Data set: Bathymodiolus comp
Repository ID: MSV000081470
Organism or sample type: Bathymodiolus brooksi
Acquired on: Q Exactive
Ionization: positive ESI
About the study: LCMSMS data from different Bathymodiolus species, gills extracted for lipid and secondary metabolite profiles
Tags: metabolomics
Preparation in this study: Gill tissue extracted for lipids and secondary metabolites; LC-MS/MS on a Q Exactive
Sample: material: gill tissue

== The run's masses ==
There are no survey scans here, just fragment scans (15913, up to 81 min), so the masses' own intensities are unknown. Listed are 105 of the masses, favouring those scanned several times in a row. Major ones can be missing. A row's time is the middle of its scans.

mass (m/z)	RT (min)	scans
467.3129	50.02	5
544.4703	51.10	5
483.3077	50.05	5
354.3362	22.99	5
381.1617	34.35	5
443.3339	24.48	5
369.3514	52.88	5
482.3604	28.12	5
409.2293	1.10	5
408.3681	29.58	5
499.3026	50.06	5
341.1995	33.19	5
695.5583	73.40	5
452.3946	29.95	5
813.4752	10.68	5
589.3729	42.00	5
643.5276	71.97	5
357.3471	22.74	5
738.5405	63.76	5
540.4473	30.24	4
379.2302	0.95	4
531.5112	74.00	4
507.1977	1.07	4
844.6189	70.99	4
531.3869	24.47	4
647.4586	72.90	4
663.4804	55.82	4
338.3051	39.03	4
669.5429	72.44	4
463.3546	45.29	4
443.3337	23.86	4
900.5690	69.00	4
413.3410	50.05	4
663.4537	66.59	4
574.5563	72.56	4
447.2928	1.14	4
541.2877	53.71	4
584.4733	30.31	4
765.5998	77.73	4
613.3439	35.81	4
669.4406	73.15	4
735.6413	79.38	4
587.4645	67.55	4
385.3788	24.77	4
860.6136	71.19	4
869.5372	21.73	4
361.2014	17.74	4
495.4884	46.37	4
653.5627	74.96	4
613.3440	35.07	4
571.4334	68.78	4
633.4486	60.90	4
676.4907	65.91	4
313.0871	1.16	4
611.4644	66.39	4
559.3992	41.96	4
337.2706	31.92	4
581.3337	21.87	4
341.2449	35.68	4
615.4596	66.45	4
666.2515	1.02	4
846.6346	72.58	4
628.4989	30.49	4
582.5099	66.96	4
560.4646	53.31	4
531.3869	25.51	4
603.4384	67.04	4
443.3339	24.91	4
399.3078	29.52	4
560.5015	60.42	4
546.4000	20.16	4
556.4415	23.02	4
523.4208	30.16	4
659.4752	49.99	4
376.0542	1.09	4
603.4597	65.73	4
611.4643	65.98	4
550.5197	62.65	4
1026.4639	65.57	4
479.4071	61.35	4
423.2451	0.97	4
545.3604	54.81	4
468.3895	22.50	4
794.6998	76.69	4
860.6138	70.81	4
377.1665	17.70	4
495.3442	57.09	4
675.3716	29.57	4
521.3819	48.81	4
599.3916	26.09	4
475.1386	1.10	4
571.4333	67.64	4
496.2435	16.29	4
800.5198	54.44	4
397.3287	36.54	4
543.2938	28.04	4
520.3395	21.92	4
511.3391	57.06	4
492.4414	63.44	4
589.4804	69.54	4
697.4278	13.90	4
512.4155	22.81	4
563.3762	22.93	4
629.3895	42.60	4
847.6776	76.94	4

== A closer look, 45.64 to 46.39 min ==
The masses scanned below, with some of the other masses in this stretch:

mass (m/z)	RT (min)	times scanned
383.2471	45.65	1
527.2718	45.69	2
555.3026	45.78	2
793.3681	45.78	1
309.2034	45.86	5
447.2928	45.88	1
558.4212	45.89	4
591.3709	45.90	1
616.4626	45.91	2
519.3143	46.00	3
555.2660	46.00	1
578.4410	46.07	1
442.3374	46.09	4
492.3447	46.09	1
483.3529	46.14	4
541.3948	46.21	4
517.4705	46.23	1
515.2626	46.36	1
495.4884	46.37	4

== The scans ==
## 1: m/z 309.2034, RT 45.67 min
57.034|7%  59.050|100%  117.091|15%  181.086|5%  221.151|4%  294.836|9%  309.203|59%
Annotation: Tentatively 2,2,4-Trimethyl-1,3-pentadienol diisobutyrate, CC(C)C(=O)OCC(C)(C)C(OC(=O)C(C)C)C(C)C or a related isomer (C16H30O4, [M+Na]+).
Ranked candidates for C16H30O4 [M+Na]+: 30% 2,2,4-Trimethyl-1,3-pentadienol diisobutyrate, CC(C)C(=O)OCC(C)(C)C(OC(=O)C(C)C)C(C)C | 70% not listed
Peaks: 57.034: C3H5O+ | 59.050: C3H7O+ | 117.091: C6H13O2+ | 309.203: precursor

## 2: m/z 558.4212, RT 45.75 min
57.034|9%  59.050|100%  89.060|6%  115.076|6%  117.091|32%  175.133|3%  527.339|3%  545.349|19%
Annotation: [M+NH4]+ of C27H56O10; best candidate, uncertain: PPG (9), CC(O)COC(C)COC(C)COC(C)COC(C)COC(C)COC(C)COC(C)COC(C)CO. Class: Organooxygen compounds.
Ranked candidates for C27H56O10 [M+NH4]+: 57% PPG (9), CC(O)COC(C)COC(C)COC(C)COC(C)COC(C)COC(C)COC(C)COC(C)CO | 43% not listed
Peaks: 57.034: C3H5O+ | 59.050: C3H7O+ | 89.060: C4H9O2+ | 115.076: C6H11O2+ | 117.091: C6H13O2+

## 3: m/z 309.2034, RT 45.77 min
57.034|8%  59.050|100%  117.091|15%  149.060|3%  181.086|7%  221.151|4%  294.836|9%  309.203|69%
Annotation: Tentatively 2,2,4-Trimethyl-1,3-pentadienol diisobutyrate, CC(C)C(=O)OCC(C)(C)C(OC(=O)C(C)C)C(C)C or a related isomer (C16H30O4, [M+Na]+).
Ranked candidates for C16H30O4 [M+Na]+: 30% 2,2,4-Trimethyl-1,3-pentadienol diisobutyrate, CC(C)C(=O)OCC(C)(C)C(OC(=O)C(C)C)C(C)C | 70% not listed
Peaks: 57.034: C3H5O+ | 59.050: C3H7O+ | 117.091: C6H13O2+ | 309.203: precursor

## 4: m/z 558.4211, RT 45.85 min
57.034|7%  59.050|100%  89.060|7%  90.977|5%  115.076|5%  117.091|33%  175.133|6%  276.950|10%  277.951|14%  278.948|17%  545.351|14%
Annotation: Likely PPG (9), CC(O)COC(C)COC(C)COC(C)COC(C)COC(C)COC(C)COC(C)COC(C)CO (C27H56O10, [M+NH4]+). Class: Organooxygen compounds.
Ranked candidates for C27H56O10 [M+NH4]+: 85% PPG (9), CC(O)COC(C)COC(C)COC(C)COC(C)COC(C)COC(C)COC(C)COC(C)CO | 15% not listed
Peaks: 57.034: C3H5O+ | 59.050: C3H7O+ | 89.060: C4H9O2+ from *COC(C)CO | 115.076: C6H11O2+ | 117.091: C6H13O2+ | 175.133: C9H19O3+

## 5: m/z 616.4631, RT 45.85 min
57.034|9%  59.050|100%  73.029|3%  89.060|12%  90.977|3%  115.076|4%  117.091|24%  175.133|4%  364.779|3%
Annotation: [M+NH4]+ of C30H62O11: PPG (10), CC(O)COC(C)COC(C)COC(C)COC(C)COC(C)COC(C)COC(C)COC(C)COC(C)CO, or an isomer much like it. Class: Organooxygen compounds.
Ranked candidates for C30H62O11 [M+NH4]+: 40% PPG (10), CC(O)COC(C)COC(C)COC(C)COC(C)COC(C)COC(C)COC(C)COC(C)COC(C)CO | 6% CC(O)COC(C)COC(C)COC(C)COC(C)COCC(C)OCC(C)OCC(C)OCC(C)OCC(C)O | 54% not listed
Peaks: 57.034: C3H5O+ | 59.050: C3H7O+ | 89.060: C4H9O2+ | 117.091: C6H13O2+

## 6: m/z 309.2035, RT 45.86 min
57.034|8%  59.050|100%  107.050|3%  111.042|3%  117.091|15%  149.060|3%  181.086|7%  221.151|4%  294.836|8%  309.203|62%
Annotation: Tentatively 2,2,4-Trimethyl-1,3-pentadienol diisobutyrate, CC(C)C(=O)OCC(C)(C)C(OC(=O)C(C)C)C(C)C or a related isomer (C16H30O4, [M+Na]+).
Ranked candidates for C16H30O4 [M+Na]+: 30% 2,2,4-Trimethyl-1,3-pentadienol diisobutyrate, CC(C)C(=O)OCC(C)(C)C(OC(=O)C(C)C)C(C)C | 70% not listed
Peaks: 57.034: C3H5O+ | 59.050: C3H7O+ | 117.091: C6H13O2+ | 309.203: precursor

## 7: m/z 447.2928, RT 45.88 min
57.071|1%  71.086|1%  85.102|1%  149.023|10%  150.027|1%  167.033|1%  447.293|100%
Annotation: Ion formula C21H44NaO8+; adduct and structure open. This ion alone may not settle the call.

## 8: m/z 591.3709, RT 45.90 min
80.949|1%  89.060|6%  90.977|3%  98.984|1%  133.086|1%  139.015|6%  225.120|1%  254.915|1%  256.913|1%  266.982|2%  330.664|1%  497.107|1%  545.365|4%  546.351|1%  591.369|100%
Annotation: Mass differences fit CH3NO to 546.351. Small ions: 133.086 C6H13O3+, 89.060 C4H9O2+. Often a marker: 133.086 (polyethylene glycol unit), 89.060 (polyethylene glycol unit); isomers are possible. No confident formula. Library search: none.

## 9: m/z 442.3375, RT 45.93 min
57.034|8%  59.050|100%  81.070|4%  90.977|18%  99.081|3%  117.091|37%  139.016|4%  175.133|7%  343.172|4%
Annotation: [M+NH4]+ of C21H44O8: PPG (7), CC(O)COC(C)COC(C)COC(C)COC(C)COC(C)COC(C)CO, or an isomer much like it.
Ranked candidates for C21H44O8 [M+NH4]+: 34% PPG (7), CC(O)COC(C)COC(C)COC(C)COC(C)COC(C)COC(C)CO | 6% CC(O)COCC(C)OCC(C)OCC(C)OCC(C)OCC(C)OCC(C)O | 60% not listed
Peaks: 57.034: C3H5O+ | 59.050: C3H7O+ | 81.070: C6H9+ | 117.091: C6H13O2+ | 175.133: C9H19O3+

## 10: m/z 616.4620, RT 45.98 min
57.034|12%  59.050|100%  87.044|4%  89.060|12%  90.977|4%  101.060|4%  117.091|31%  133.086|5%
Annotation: [M+NH4]+ of C30H62O11: PPG (10), CC(O)COC(C)COC(C)COC(C)COC(C)COC(C)COC(C)COC(C)COC(C)COC(C)CO, or an isomer much like it. Class: Organooxygen compounds.
Ranked candidates for C30H62O11 [M+NH4]+: 39% PPG (10), CC(O)COC(C)COC(C)COC(C)COC(C)COC(C)COC(C)COC(C)COC(C)COC(C)CO | 6% CC(O)COC(C)COC(C)COC(C)COC(C)COCC(C)OCC(C)OCC(C)OCC(C)OCC(C)O | 55% not listed
Peaks: 57.034: C3H5O+ | 59.050: C3H7O+ | 89.060: C4H9O2+ | 117.091: C6H13O2+ | 133.086: C6H13O3+

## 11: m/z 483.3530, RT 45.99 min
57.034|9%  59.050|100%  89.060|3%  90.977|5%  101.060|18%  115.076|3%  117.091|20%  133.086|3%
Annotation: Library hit: PPG (8); C24H50O9; [M+H]+; CC(O)COC(C)COC(C)COC(C)COC(C)COC(C)COC(C)COC(C)CO.
Peaks: 57.034: C3H5O+ | 59.050: C3H7O+ | 115.076: C6H11O2+ | 117.091: C6H13O2+

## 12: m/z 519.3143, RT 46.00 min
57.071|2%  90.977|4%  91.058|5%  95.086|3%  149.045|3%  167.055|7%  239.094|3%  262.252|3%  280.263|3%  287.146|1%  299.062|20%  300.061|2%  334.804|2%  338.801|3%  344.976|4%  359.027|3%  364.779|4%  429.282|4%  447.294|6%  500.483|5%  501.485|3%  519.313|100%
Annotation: Likely siloxane background ion.

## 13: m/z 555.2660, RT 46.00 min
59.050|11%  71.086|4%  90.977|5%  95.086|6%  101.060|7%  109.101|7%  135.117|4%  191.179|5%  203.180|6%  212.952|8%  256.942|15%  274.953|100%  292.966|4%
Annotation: Small ions: 109.101 C8H13+, 101.060 C5H9O2+, 95.086 C7H11+. No confident formula. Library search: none.

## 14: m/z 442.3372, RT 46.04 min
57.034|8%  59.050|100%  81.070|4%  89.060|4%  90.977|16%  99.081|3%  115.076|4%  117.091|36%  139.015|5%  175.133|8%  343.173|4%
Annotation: [M+NH4]+ of C21H44O8: PPG (7), CC(O)COC(C)COC(C)COC(C)COC(C)COC(C)COC(C)CO, or an isomer much like it. Class: Organooxygen compounds.
Ranked candidates for C21H44O8 [M+NH4]+: 34% PPG (7), CC(O)COC(C)COC(C)COC(C)COC(C)COC(C)COC(C)CO | 6% CC(O)COCC(C)OCC(C)OCC(C)OCC(C)OCC(C)OCC(C)O | 60% not listed
Peaks: 57.034: C3H5O+ | 59.050: C3H7O+ | 117.091: C6H13O2+ | 175.133: C9H19O3+

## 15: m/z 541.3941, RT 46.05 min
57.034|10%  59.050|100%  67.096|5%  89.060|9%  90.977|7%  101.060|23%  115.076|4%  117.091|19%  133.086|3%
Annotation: [M+H]+ of C27H56O10; best candidate, uncertain: PPG (9), CC(O)COC(C)COC(C)COC(C)COC(C)COC(C)COC(C)COC(C)COC(C)CO. Class: Organooxygen compounds.
Ranked candidates for C27H56O10 [M+H]+: 63% PPG (9), CC(O)COC(C)COC(C)COC(C)COC(C)COC(C)COC(C)COC(C)COC(C)CO | 37% not listed
Peaks: 57.034: C3H5O+ | 59.050: C3H7O+ | 89.060: C4H9O2+ | 101.060: C5H9O2+ | 115.076: C6H11O2+ | 117.091: C6H13O2+

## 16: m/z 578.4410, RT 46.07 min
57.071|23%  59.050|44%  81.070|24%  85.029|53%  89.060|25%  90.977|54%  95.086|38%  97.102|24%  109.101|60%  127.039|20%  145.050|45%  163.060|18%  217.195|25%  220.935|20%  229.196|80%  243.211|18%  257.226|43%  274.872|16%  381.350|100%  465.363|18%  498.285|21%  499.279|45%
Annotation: C34H60NO6+; most likely C34H56O6 as [M+NH4]+. No structure assigned. Class: Steroids and steroid derivatives.
Peaks: 57.071: C4H9+ | 59.050: C3H7O+ | 81.070: C6H9+ | 85.029: C4H5O2+ | 95.086: C7H11+ | 97.102: C7H13+ | 109.101: C8H13+ | 127.039: C6H7O3+ | 145.050: C6H9O4+ | 163.060: C6H11O5+ | 217.195: C16H25+ | 229.196: C17H25+ | 243.211: C18H27+ | 465.363: C31H47NO2+•

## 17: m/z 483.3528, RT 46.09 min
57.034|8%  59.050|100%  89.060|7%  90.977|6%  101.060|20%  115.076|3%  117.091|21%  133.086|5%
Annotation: [M+H]+, C24H50O9, CC(O)COC(C)COC(C)COC(C)COC(C)COC(C)COC(C)COC(C)CO, PPG (8) [level 2]. (Organooxygen compounds).
Peaks: 57.034: C3H5O+ | 59.050: C3H7O+ | 115.076: C6H11O2+ | 117.091: C6H13O2+

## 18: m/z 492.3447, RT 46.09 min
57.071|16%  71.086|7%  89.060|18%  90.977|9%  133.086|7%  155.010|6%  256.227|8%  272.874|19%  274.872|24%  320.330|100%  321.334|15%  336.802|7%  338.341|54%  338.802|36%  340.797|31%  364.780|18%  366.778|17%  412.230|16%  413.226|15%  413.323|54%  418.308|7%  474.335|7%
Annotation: Best ion formula, uncertain: C25H51NO6P+. This ion alone may not settle the call.

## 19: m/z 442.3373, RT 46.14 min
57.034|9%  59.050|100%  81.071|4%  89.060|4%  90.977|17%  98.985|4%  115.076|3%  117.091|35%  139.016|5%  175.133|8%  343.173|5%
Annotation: [M+NH4]+ of C21H44O8: PPG (7), CC(O)COC(C)COC(C)COC(C)COC(C)COC(C)COC(C)CO, or an isomer much like it.
Ranked candidates for C21H44O8 [M+NH4]+: 34% PPG (7), CC(O)COC(C)COC(C)COC(C)COC(C)COC(C)COC(C)CO | 6% CC(O)COCC(C)OCC(C)OCC(C)OCC(C)OCC(C)OCC(C)O | 60% not listed
Peaks: 57.034: C3H5O+ | 59.050: C3H7O+ | 81.071: C6H9+ | 117.091: C6H13O2+ | 175.133: C9H19O3+

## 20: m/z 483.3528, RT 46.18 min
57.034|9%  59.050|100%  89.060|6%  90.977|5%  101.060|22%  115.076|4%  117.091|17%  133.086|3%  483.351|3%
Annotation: PPG (8), C24H50O9, [M+H]+, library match (level 2). SMILES CC(O)COC(C)COC(C)COC(C)COC(C)COC(C)COC(C)COC(C)CO. Compound class: Organic oxygen compounds / Organooxygen compounds.
Peaks: 57.034: C3H5O+ | 59.050: C3H7O+ | 115.076: C6H11O2+ | 117.091: C6H13O2+ | 483.351: precursor

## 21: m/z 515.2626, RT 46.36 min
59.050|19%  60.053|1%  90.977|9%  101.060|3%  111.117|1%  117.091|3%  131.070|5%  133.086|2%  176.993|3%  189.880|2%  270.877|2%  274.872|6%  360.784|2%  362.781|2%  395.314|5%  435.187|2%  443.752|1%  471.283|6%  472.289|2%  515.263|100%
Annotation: Small ions: 131.070 C6H11O3+, 117.091 C6H13O2+, 111.117 C8H15+, 101.060 C5H9O2+. No confident formula. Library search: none.

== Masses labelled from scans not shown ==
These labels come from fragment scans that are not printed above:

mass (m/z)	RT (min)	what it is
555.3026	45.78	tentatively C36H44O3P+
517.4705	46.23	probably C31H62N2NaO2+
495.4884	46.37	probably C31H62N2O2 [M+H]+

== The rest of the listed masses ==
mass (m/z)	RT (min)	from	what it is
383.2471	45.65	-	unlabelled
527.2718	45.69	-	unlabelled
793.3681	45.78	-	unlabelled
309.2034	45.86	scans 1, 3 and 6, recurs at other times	tentatively 2,2,4-Trimethyl-1,3-pentadienol diisobutyrate or an isomer, C16H30O4 [M+Na]+, usually a lab contaminant (perhaps background, or a peak's tail)
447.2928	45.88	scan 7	probably C21H44NaO8+
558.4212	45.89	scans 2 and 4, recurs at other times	likely PPG (9), C27H56O10 [M+NH4]+, usually a lab contaminant (perhaps background, or a peak's tail)
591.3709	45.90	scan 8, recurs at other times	unlabelled (perhaps background, or a peak's tail)
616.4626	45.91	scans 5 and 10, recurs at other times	PPG (10) or an isomer, C30H62O11 [M+NH4]+, usually a lab contaminant (perhaps background, or a peak's tail)
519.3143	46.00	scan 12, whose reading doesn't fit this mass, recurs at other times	unlabelled (perhaps background, or a peak's tail)
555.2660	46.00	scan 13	unlabelled
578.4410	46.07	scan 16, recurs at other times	probably C34H56O6 [M+NH4]+ (perhaps background, or a peak's tail)
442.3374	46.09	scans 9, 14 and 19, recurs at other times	PPG (7) or an isomer, C21H44O8 [M+NH4]+, usually a lab contaminant (perhaps background, or a peak's tail)
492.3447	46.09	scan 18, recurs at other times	tentatively C25H51NO6P+ (perhaps background, or a peak's tail)
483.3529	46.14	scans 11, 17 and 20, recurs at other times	putatively PPG (8), C24H50O9 [M+H]+, usually a lab contaminant (perhaps background, or a peak's tail)
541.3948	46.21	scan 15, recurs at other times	tentatively PPG (9), C27H56O10 [M+H]+, usually a lab contaminant (perhaps background, or a peak's tail)
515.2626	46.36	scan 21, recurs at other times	unlabelled (perhaps background, or a peak's tail)